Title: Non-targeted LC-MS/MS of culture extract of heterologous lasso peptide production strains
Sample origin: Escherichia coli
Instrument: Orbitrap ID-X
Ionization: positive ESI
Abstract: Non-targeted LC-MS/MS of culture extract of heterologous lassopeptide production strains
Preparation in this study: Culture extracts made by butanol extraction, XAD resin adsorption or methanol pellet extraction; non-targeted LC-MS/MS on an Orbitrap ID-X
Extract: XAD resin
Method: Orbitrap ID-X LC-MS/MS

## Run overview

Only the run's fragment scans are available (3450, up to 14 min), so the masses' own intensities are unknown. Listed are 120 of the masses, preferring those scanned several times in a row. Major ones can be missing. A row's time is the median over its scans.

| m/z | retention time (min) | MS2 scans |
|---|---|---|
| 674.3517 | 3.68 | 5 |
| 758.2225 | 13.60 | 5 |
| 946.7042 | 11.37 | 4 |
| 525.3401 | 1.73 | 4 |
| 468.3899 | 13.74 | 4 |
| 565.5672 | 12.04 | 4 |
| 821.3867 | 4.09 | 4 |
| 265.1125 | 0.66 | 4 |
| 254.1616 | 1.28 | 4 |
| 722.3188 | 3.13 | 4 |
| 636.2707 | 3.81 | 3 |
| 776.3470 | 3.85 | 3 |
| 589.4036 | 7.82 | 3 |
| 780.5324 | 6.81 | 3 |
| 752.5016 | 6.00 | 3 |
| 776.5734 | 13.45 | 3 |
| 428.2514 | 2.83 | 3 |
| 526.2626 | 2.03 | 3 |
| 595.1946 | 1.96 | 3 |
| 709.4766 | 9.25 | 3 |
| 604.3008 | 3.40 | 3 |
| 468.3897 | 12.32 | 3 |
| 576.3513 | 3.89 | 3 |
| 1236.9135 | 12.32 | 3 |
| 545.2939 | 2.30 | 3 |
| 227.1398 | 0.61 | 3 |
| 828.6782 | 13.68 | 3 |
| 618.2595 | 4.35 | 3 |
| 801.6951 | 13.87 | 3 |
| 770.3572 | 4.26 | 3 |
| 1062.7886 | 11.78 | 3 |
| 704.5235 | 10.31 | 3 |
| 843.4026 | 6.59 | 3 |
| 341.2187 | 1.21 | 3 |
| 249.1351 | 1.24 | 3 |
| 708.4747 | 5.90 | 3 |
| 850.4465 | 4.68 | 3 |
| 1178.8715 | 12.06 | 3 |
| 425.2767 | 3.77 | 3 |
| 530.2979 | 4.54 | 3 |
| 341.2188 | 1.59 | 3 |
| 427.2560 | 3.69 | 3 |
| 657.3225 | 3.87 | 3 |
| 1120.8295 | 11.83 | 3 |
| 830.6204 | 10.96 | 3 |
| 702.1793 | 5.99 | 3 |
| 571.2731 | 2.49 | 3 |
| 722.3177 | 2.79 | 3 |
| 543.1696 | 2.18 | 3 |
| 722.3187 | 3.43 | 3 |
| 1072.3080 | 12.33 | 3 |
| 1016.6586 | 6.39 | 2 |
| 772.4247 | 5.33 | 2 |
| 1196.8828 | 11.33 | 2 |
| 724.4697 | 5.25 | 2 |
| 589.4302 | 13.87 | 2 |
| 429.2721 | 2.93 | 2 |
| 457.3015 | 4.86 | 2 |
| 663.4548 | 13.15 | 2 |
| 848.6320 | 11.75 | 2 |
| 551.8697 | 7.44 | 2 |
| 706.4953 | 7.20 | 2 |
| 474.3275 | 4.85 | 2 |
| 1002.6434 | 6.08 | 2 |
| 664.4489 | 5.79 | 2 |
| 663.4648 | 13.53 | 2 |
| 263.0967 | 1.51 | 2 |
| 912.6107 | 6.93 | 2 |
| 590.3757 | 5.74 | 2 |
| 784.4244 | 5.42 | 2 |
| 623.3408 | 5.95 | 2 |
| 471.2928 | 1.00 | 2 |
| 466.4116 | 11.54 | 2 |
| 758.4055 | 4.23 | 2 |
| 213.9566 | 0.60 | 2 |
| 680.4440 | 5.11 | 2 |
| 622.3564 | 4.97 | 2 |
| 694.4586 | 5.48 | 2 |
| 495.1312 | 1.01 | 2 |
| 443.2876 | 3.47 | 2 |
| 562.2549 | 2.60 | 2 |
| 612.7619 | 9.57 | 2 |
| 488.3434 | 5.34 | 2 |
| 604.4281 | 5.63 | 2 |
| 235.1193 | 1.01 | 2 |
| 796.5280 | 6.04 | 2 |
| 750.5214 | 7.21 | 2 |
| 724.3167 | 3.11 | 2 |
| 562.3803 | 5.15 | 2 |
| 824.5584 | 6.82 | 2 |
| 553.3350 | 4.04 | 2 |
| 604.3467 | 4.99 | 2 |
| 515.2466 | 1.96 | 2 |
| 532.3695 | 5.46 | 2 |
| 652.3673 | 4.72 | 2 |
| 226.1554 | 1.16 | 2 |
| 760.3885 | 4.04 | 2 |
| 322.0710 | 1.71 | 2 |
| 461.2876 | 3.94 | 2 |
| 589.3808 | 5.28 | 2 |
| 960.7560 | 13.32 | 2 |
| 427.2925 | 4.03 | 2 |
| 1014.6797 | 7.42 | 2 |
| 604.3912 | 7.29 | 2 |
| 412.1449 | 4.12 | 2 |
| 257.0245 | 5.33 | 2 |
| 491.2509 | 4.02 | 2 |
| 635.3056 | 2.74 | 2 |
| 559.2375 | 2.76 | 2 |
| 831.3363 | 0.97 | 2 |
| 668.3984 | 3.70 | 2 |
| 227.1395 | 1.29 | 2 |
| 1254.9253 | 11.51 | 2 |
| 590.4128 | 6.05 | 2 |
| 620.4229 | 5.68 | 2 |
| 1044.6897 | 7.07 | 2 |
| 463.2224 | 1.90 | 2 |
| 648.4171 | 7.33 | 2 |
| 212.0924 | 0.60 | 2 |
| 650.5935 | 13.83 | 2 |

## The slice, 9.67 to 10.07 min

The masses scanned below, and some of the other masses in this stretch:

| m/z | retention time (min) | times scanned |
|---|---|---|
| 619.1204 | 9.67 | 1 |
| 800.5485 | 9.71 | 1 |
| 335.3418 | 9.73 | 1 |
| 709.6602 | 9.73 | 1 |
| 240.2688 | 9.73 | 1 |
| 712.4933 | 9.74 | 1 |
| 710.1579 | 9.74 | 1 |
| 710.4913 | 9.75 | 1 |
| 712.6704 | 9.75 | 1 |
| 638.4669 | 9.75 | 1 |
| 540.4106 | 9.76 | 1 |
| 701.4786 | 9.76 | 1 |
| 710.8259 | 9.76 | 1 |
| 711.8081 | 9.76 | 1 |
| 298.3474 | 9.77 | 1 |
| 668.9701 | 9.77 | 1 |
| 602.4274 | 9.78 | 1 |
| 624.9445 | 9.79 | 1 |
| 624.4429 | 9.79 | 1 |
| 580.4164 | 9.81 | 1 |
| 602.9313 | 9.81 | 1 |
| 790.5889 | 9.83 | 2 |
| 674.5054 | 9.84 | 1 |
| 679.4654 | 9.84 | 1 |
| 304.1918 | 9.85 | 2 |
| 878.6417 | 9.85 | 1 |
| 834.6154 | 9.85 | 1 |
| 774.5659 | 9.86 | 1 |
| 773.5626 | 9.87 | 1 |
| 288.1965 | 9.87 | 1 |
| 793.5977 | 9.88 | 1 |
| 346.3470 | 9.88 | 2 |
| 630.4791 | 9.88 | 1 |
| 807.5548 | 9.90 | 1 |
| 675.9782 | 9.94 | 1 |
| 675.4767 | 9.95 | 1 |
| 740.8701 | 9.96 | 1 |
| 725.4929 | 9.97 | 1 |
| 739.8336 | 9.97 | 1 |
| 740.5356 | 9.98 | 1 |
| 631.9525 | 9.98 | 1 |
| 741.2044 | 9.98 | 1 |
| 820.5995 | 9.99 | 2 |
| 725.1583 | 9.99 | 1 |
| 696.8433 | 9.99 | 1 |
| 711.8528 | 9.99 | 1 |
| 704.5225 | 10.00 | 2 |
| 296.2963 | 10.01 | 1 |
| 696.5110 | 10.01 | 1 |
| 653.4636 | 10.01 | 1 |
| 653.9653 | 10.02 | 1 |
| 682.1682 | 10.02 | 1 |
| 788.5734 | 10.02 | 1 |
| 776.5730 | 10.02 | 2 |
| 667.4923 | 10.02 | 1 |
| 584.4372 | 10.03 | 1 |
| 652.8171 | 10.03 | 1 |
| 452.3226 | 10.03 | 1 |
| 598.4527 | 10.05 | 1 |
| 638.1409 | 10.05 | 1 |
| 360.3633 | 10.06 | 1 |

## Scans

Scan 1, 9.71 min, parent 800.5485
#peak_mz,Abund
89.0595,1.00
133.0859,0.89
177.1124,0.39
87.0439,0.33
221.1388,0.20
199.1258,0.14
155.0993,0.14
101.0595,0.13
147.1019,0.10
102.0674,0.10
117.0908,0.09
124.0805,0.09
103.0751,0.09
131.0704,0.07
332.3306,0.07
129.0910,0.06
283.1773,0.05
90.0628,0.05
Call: Low-mass fragments fit 147.1019 C7H15O3+, 131.0704 C6H11O3+, 129.0910 C7H13O2+, 89.0595 C4H9O2+, 87.0439 C4H7O2+. Commonly read as 89.0595 (polyethylene glycol unit), though other structures fit. Formula: undetermined. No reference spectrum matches.

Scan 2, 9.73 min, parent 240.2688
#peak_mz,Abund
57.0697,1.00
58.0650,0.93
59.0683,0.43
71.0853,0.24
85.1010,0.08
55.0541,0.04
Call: Composition C16H34N+; not identified further. Estimated probability 1.00.
Annotated peaks: 55.0541 = C4H7+; 57.0697 = C4H9+; 58.0650 = C3H8N+; 71.0853 = C5H11+; 85.1010 = C6H13+

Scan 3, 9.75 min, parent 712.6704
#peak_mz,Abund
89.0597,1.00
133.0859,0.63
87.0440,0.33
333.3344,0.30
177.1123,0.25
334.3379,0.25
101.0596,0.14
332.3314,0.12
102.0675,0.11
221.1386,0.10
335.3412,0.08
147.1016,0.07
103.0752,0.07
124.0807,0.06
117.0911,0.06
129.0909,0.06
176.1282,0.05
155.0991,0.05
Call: Low-mass fragments fit 147.1016 C7H15O3+, 129.0909 C7H13O2+, 117.0911 C6H13O2+, 103.0752 C5H11O2+, 101.0596 C5H9O2+, 89.0597 C4H9O2+, 87.0440 C4H7O2+. Commonly read as 89.0597 (polyethylene glycol unit), though other structures fit. Formula: undetermined. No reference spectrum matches.

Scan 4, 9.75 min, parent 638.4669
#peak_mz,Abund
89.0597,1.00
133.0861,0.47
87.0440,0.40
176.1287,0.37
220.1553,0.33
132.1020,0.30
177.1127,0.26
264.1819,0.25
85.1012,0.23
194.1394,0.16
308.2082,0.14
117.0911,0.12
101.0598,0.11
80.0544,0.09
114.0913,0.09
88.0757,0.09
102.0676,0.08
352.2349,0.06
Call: Low-mass fragments fit 132.1020 C6H14NO2+, 117.0911 C6H13O2+, 114.0913 C6H12NO+, 101.0598 C5H9O2+, 89.0597 C4H9O2+, 88.0757 C4H10NO+, 87.0440 C4H7O2+, 85.1012 C6H13+. Commonly read as 89.0597 (polyethylene glycol unit), though other structures fit. Formula: undetermined. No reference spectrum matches.

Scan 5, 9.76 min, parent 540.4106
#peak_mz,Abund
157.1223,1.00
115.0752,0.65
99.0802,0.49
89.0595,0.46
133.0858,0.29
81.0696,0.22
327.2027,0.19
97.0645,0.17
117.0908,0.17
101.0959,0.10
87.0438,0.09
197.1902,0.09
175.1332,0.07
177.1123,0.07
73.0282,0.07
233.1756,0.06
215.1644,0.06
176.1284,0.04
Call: Ion C27H58NO9+, likely [M+NH4]+ of C27H54O9; structure open. Estimated probability 0.93. Likely class: Organooxygen compounds.
Annotated peaks: 73.0282 = C3H5O2+; 81.0696 = C6H9+; 87.0438 = C4H7O2+; 89.0595 = C4H9O2+; 97.0645 = C6H9O+; 99.0802 = C6H11O+; 101.0959 = C6H13O+; 115.0752 = C6H11O2+; 117.0908 = C6H13O2+; 157.1223 = C9H17O2+; 175.1332 = C9H19O3+; 177.1123 = C8H17O4+; 197.1902 = C13H25O+; 215.1644 = C12H23O3+; 233.1756 = C12H25O4+; 327.2027 = C14H31O8+
Candidates for C27H54O9 [M+NH4]+, with the chance of each: 0.20 C=CCOCC(C)OCC(C)OCC(C)OCC(C)OCC(C)OCC(C)OCC(C)OCC(C)O (in silico); 0.80 not listed

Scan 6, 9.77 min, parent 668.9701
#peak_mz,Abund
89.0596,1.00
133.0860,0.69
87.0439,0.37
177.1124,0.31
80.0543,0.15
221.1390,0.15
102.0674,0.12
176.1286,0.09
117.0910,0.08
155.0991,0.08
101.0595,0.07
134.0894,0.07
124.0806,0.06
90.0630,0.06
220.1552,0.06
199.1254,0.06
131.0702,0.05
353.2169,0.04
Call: Low-mass fragments fit 131.0702 C6H11O3+, 117.0910 C6H13O2+, 89.0596 C4H9O2+, 87.0439 C4H7O2+. Commonly read as 89.0596 (polyethylene glycol unit), though other structures fit. Formula: undetermined. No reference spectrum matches.

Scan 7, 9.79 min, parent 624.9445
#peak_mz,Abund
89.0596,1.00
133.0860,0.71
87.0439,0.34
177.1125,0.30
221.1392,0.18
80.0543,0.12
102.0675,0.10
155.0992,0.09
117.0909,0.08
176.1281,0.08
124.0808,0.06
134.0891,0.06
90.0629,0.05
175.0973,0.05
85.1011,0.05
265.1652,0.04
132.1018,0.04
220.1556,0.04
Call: Low-mass fragments fit 117.0909 C6H13O2+, 89.0596 C4H9O2+, 87.0439 C4H7O2+. Commonly read as 89.0596 (polyethylene glycol unit), though other structures fit. Formula: undetermined. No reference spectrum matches.

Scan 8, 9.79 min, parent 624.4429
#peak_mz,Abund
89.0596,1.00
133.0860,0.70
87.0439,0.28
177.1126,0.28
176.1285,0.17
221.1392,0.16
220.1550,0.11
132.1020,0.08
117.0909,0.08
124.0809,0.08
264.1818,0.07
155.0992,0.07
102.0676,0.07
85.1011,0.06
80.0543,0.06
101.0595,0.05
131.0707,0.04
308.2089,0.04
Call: Low-mass fragments fit 132.1020 C6H14NO2+, 117.0909 C6H13O2+, 89.0596 C4H9O2+, 87.0439 C4H7O2+, 85.1011 C6H13+. Commonly read as 89.0596 (polyethylene glycol unit), though other structures fit. Formula: undetermined. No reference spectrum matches.

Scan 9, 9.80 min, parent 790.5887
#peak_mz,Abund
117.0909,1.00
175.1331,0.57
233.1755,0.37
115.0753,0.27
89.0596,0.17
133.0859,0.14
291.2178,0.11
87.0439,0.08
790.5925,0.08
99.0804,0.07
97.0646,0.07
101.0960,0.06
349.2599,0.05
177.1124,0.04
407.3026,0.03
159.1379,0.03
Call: [M+NH4]+ of C39H80O14; best candidate, uncertain: CC(O)COC(C)COC(C)COC(C)COC(C)COC(C)COC(C)COC(C)COC(C)COC(C)COC(C)COC(C)COC(C)CO. Estimated probability 0.54.
Annotated peaks: 87.0439 = C4H7O2+; 89.0596 = C4H9O2+; 97.0646 = C6H9O+; 99.0804 = C6H11O+; 101.0960 = C6H13O+; 115.0753 = C6H11O2+; 117.0909 = C6H13O2+; 175.1331 = C9H19O3+; 233.1755 = C12H25O4+; 291.2178 = C15H31O5+; 349.2599 = C18H37O6+; 790.5925 = C39H84NO14+ precursor
Candidates for C39H80O14 [M+NH4]+, with the chance of each: 0.54 CC(O)COC(C)COC(C)COC(C)COC(C)COC(C)COC(C)COC(C)COC(C)COC(C)COC(C)COC(C)COC(C)CO; 0.46 not listed

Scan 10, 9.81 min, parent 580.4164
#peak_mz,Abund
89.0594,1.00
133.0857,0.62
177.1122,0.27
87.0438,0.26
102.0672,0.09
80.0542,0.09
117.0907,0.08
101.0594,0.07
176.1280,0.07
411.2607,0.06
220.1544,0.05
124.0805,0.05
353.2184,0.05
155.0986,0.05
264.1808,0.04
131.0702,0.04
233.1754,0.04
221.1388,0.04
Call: Low-mass fragments fit 89.0594 C4H9O2+, 87.0438 C4H7O2+. Commonly read as 89.0594 (polyethylene glycol unit), though other structures fit. Formula: undetermined. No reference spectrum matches.

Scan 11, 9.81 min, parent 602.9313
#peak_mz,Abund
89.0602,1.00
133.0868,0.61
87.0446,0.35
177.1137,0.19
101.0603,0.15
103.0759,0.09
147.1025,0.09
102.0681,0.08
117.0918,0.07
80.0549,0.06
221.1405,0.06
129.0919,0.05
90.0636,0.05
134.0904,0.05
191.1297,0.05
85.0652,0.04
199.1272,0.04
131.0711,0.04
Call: Low-mass fragments fit 117.0918 C6H13O2+, 103.0759 C5H11O2+, 101.0603 C5H9O2+, 89.0602 C4H9O2+, 87.0446 C4H7O2+. Commonly read as 89.0602 (polyethylene glycol unit), though other structures fit. Formula: undetermined. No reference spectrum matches.

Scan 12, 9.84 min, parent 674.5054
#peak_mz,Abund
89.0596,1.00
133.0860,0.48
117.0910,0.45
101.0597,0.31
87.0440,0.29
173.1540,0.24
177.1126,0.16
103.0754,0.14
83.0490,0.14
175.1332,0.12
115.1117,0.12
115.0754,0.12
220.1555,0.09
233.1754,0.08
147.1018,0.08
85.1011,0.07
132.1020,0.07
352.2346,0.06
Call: Ion formula probably C33H72NO12+. The call may need more than this one scan. Estimated probability 0.55.
Annotated peaks: 83.0490 = C5H7O+; 85.1011 = C6H13+; 87.0440 = C4H7O2+; 89.0596 = C4H9O2+; 101.0597 = C5H9O2+; 103.0754 = C5H11O2+; 115.0754 = C6H11O2+; 115.1117 = C7H15O+; 117.0910 = C6H13O2+; 147.1018 = C7H15O3+; 173.1540 = C10H21O2+; 175.1332 = C9H19O3+; 177.1126 = C8H17O4+; 220.1555 = C10H22NO4+; 233.1754 = C12H25O4+; 352.2346 = C16H34NO7+

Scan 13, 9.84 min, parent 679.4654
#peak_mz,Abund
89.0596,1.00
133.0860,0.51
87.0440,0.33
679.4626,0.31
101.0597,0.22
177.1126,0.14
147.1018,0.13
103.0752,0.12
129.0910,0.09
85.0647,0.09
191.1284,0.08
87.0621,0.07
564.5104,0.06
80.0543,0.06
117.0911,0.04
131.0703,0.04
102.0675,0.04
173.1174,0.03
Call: Low-mass fragments fit 147.1018 C7H15O3+, 129.0910 C7H13O2+, 103.0752 C5H11O2+, 101.0597 C5H9O2+, 89.0596 C4H9O2+, 87.0440 C4H7O2+, 85.0647 C5H9O+. Commonly read as 89.0596 (polyethylene glycol unit), though other structures fit. Tentative formulas, best first: C36H63N4O8+ 0.28. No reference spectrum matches.

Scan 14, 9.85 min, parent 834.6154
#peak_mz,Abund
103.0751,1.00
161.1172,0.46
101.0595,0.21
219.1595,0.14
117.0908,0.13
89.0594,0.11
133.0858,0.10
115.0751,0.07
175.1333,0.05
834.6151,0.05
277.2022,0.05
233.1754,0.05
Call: Ion formula probably C41H88NO15+. Estimated probability 0.69.
Annotated peaks: 89.0594 = C4H9O2+; 101.0595 = C5H9O2+; 103.0751 = C5H11O2+; 115.0751 = C6H11O2+; 117.0908 = C6H13O2+; 161.1172 = C8H17O3+; 175.1333 = C9H19O3+; 219.1595 = C11H23O4+; 233.1754 = C12H25O4+; 277.2022 = C14H29O5+; 834.6151 = C41H88NO15+ precursor
Candidates for C41H84O15 [M+NH4]+, with the chance of each: 0.11 CCOCC(O)COC(C)COC(C)COC(C)COC(C)COC(C)COC(C)COC(C)COC(C)COC(C)COC(C)COC(C)COC(C)CO; 0.09 CC(O)COC(C)COC(C)COC(C)COC(C)COC(C)COC(C)COC(C)COC(C)COC(C)COC(C)COC(C)COC(C)COCCO (in silico); 0.04 CC(CO)OCC(C)OCC(C)OCC(C)OCC(C)OCC(C)OCC(C)OCC(C)OCC(C)OCC(C)OCC(C)OCC(C)OCC(C)OCCO (in silico); 0.76 not listed

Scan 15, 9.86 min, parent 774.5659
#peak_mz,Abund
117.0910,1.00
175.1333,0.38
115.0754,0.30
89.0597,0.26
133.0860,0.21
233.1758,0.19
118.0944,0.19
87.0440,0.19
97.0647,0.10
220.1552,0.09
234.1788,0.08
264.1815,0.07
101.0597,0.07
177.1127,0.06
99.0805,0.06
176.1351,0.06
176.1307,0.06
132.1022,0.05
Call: [M+H]+ of C39H80O14; best candidate, uncertain: CC(O)COC(C)COC(C)COC(C)COC(C)COC(C)COC(C)COC(C)COC(C)COC(C)COC(C)COC(C)COC(C)CO. Estimated probability 0.58. Likely class: Organooxygen compounds. The selected precursor is its M+1 isotope peak.

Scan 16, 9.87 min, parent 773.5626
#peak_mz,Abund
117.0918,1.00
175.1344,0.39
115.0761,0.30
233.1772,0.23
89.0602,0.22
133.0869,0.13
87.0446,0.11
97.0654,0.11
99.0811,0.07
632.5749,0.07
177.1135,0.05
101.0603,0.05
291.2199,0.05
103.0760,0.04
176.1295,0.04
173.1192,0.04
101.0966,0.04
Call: [M+H]+ of C39H80O14; best candidate, uncertain: CC(O)COC(C)COC(C)COC(C)COC(C)COC(C)COC(C)COC(C)COC(C)COC(C)COC(C)COC(C)COC(C)CO. Estimated probability 0.62. Likely class: Organooxygen compounds.
Annotated peaks: 87.0446 = C4H7O2+; 89.0602 = C4H9O2+; 97.0654 = C6H9O+; 99.0811 = C6H11O+; 101.0603 = C5H9O2+; 115.0761 = C6H11O2+; 117.0918 = C6H13O2+
Candidates for C39H80O14 [M+H]+, with the chance of each: 0.62 CC(O)COC(C)COC(C)COC(C)COC(C)COC(C)COC(C)COC(C)COC(C)COC(C)COC(C)COC(C)COC(C)CO; 0.38 not listed

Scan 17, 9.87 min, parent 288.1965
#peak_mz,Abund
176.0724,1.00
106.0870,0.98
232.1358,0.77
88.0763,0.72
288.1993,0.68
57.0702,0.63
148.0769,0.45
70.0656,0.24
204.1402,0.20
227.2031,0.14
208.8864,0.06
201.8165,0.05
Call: Low-mass fragments fit 106.0870 C4H12NO2+, 88.0763 C4H10NO+, 70.0656 C4H8N+, 57.0702 C4H9+. Commonly read as 70.0656 (proline immonium), though other structures fit. Formula: undetermined. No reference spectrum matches.

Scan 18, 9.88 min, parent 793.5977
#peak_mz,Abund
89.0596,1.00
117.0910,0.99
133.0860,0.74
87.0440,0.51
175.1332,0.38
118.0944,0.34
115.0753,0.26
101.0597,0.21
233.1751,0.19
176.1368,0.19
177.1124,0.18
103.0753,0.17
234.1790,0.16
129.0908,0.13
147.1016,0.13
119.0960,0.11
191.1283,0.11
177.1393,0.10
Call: Low-mass fragments fit 147.1016 C7H15O3+, 117.0910 C6H13O2+, 115.0753 C6H11O2+, 103.0753 C5H11O2+, 101.0597 C5H9O2+, 89.0596 C4H9O2+, 87.0440 C4H7O2+. Commonly read as 89.0596 (polyethylene glycol unit), though other structures fit. Formula: undetermined. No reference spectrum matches.

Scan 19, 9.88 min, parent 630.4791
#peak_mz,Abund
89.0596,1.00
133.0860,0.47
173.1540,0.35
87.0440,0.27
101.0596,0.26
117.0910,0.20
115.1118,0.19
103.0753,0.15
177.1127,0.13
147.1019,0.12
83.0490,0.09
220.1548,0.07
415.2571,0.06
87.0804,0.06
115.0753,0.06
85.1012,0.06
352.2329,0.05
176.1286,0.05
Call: Ion C31H68NO11+, likely [M+NH4]+ of C31H64O11; structure open. Estimated probability 0.75. Likely class: Organooxygen compounds.
Annotated peaks: 83.0490 = C5H7O+; 85.1012 = C6H13+; 87.0440 = C4H7O2+; 87.0804 = C5H11O+; 89.0596 = C4H9O2+; 101.0596 = C5H9O2+; 103.0753 = C5H11O2+; 115.0753 = C6H11O2+; 115.1118 = C7H15O+; 117.0910 = C6H13O2+; 147.1019 = C7H15O3+; 173.1540 = C10H21O2+; 176.1286 = C8H18NO3+; 177.1127 = C8H17O4+; 220.1548 = C10H22NO4+

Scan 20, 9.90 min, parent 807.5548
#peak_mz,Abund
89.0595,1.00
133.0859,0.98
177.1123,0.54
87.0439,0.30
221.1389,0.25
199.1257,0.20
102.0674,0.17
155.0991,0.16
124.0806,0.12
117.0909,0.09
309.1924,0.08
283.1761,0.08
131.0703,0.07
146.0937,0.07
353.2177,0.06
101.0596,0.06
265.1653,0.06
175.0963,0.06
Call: Low-mass fragments fit 131.0703 C6H11O3+, 117.0909 C6H13O2+, 101.0596 C5H9O2+, 89.0595 C4H9O2+, 87.0439 C4H7O2+. Commonly read as 89.0595 (polyethylene glycol unit), though other structures fit. Formula: undetermined. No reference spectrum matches.

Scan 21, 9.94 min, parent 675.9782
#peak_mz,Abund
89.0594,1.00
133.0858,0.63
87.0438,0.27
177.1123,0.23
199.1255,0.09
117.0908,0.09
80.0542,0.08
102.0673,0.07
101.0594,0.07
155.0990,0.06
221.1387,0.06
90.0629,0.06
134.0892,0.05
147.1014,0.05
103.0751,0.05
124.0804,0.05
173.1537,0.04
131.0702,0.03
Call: Low-mass fragments fit 89.0594 C4H9O2+, 87.0438 C4H7O2+. Commonly read as 89.0594 (polyethylene glycol unit), though other structures fit. Formula: undetermined. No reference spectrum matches.

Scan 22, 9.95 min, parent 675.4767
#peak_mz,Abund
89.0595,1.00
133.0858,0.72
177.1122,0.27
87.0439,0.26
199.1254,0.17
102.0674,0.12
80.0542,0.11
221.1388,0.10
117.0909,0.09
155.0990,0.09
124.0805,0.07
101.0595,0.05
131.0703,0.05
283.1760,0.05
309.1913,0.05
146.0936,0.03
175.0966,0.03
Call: Low-mass fragments fit 117.0909 C6H13O2+, 89.0595 C4H9O2+, 87.0439 C4H7O2+. Commonly read as 89.0595 (polyethylene glycol unit), though other structures fit. Formula: undetermined. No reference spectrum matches.

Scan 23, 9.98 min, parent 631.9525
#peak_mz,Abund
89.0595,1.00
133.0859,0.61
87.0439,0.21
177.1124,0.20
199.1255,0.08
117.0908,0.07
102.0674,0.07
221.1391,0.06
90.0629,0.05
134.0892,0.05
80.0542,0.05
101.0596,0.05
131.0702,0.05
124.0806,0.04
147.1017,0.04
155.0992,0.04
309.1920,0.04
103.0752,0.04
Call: Low-mass fragments fit 89.0595 C4H9O2+, 87.0439 C4H7O2+. Commonly read as 89.0595 (polyethylene glycol unit), though other structures fit. Formula: undetermined. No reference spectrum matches.

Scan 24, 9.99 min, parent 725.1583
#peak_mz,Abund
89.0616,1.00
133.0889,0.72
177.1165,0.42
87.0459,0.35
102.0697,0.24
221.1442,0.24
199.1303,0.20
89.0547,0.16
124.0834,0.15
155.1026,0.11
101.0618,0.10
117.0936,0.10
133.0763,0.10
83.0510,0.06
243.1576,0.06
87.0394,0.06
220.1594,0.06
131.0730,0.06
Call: Formula: undetermined. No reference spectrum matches.

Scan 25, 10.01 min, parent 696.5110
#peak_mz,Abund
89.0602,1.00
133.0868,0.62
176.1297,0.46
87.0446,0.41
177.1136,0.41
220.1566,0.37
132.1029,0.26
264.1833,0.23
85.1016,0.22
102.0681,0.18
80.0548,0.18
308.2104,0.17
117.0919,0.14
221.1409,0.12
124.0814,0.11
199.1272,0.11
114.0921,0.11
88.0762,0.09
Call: Low-mass fragments fit 114.0921 C6H12NO+, 89.0602 C4H9O2+, 88.0762 C4H10NO+, 87.0446 C4H7O2+, 85.1016 C6H13+. Commonly read as 89.0602 (polyethylene glycol unit), though other structures fit. Formula: undetermined. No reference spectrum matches.

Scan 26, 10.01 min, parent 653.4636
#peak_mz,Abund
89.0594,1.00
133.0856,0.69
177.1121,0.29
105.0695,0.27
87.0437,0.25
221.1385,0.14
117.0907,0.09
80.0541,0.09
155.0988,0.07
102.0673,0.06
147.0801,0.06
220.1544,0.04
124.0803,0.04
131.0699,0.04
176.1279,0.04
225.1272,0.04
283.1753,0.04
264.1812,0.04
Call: Low-mass fragments fit 105.0695 C8H9+, 89.0594 C4H9O2+, 87.0437 C4H7O2+. Commonly read as 89.0594 (polyethylene glycol unit), though other structures fit. Formula: undetermined. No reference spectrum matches.

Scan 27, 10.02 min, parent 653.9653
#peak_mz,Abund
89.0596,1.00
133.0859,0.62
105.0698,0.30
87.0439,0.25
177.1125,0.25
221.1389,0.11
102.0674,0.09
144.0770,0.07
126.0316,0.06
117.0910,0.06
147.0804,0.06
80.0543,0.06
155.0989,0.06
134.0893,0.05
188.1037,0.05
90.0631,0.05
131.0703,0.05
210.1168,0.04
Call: Low-mass fragments fit 144.0770 C5H10N3O2+, 117.0910 C6H13O2+, 105.0698 C8H9+, 89.0596 C4H9O2+, 87.0439 C4H7O2+. Commonly read as 89.0596 (polyethylene glycol unit), though other structures fit. Formula: undetermined. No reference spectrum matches.

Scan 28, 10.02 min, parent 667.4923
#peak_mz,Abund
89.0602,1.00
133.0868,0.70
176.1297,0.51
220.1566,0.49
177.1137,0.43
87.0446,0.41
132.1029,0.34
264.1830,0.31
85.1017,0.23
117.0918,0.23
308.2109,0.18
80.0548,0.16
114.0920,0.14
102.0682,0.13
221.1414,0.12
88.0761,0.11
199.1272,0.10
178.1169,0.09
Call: Low-mass fragments fit 117.0918 C6H13O2+, 114.0920 C6H12NO+, 89.0602 C4H9O2+, 88.0761 C4H10NO+, 87.0446 C4H7O2+, 85.1017 C6H13+. Commonly read as 89.0602 (polyethylene glycol unit), though other structures fit. Formula: undetermined. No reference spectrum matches.

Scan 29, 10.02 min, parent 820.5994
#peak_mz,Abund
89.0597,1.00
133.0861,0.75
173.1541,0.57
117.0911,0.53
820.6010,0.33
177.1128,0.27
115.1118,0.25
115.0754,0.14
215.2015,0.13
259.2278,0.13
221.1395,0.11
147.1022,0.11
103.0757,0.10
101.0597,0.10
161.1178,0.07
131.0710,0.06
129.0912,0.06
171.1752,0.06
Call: Low-mass fragments fit 173.1541 C10H21O2+, 171.1752 C11H23O+, 161.1178 C8H17O3+, 147.1022 C7H15O3+, 131.0710 C6H11O3+, 129.0912 C7H13O2+, 117.0911 C6H13O2+, 115.1118 C7H15O+, 115.0754 C6H11O2+, 103.0757 C5H11O2+, 101.0597 C5H9O2+, 89.0597 C4H9O2+. Commonly read as 89.0597 (polyethylene glycol unit), though other structures fit. Formula: undetermined. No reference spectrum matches.

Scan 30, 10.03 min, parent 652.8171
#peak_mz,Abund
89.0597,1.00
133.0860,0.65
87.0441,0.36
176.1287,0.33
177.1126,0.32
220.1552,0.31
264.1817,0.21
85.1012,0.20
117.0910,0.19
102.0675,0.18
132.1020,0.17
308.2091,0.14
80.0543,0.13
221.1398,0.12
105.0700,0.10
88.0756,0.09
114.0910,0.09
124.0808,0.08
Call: Low-mass fragments fit 132.1020 C6H14NO2+, 117.0910 C6H13O2+, 105.0700 C8H9+, 89.0597 C4H9O2+, 88.0756 C4H10NO+, 87.0441 C4H7O2+, 85.1012 C6H13+. Commonly read as 89.0597 (polyethylene glycol unit), though other structures fit. Formula: undetermined. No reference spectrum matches.

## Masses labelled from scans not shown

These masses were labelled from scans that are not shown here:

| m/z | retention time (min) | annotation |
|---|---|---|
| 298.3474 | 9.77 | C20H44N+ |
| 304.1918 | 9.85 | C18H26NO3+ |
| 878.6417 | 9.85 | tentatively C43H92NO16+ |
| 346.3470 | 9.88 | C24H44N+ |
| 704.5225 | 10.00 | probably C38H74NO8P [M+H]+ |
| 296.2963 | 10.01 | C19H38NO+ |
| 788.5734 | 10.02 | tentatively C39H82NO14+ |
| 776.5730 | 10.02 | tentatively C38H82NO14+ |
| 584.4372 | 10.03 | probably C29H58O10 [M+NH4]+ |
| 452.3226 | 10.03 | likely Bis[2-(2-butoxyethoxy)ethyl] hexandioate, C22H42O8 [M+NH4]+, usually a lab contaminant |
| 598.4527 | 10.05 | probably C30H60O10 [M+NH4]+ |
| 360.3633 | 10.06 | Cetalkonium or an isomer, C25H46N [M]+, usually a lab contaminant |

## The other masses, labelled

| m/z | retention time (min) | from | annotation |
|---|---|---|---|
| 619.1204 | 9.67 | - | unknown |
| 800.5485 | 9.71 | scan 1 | unknown |
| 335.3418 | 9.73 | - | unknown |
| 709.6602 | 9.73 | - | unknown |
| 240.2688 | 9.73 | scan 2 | C16H34N+ |
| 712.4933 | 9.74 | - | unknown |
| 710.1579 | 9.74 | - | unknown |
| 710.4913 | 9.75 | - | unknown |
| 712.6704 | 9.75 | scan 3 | unknown |
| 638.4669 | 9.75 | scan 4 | unknown |
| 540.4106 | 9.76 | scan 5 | probably C27H54O9 [M+NH4]+ |
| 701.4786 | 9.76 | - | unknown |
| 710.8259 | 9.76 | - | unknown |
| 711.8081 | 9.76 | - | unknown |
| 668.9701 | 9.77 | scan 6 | unknown |
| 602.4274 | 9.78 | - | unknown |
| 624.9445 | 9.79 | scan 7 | unknown |
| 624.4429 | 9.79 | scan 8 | unknown |
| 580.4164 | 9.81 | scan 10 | unknown |
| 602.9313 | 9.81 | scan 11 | unknown |
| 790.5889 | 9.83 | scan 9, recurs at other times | tentatively CC(O)COC(C)COC(C)COC(C)COC(C)COC(C)COC(C)COC(C)COC(C)COC(C)COC(C)COC(C)COC(C)CO, C39H80O14 [M+NH4]+, usually a lab contaminant (perhaps background, or a peak's tail) |
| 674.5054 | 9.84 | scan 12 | tentatively C33H72NO12+ |
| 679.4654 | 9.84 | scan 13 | unknown |
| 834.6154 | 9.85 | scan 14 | tentatively C41H88NO15+ |
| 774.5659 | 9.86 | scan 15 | perhaps an isotope peak of C39H81O14+ |
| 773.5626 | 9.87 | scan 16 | tentatively CC(O)COC(C)COC(C)COC(C)COC(C)COC(C)COC(C)COC(C)COC(C)COC(C)COC(C)COC(C)COC(C)CO, C39H80O14 [M+H]+, usually a lab contaminant |
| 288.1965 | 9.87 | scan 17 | unknown |
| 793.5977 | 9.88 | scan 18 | unknown |
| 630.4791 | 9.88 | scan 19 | probably C31H64O11 [M+NH4]+ |
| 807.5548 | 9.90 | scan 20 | unknown |
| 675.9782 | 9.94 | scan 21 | unknown |
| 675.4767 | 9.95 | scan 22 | unknown |
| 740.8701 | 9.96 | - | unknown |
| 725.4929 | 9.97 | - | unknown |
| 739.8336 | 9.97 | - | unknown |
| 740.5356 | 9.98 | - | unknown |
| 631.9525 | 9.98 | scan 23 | unknown |
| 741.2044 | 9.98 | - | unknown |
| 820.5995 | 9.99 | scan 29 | unknown |
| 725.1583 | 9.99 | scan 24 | unknown |
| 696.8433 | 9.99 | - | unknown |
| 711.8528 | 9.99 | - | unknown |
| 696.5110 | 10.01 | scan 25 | unknown |
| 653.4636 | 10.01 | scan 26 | unknown |
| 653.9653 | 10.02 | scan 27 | unknown |
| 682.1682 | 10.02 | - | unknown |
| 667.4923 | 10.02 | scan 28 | unknown |
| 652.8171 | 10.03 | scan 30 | unknown |
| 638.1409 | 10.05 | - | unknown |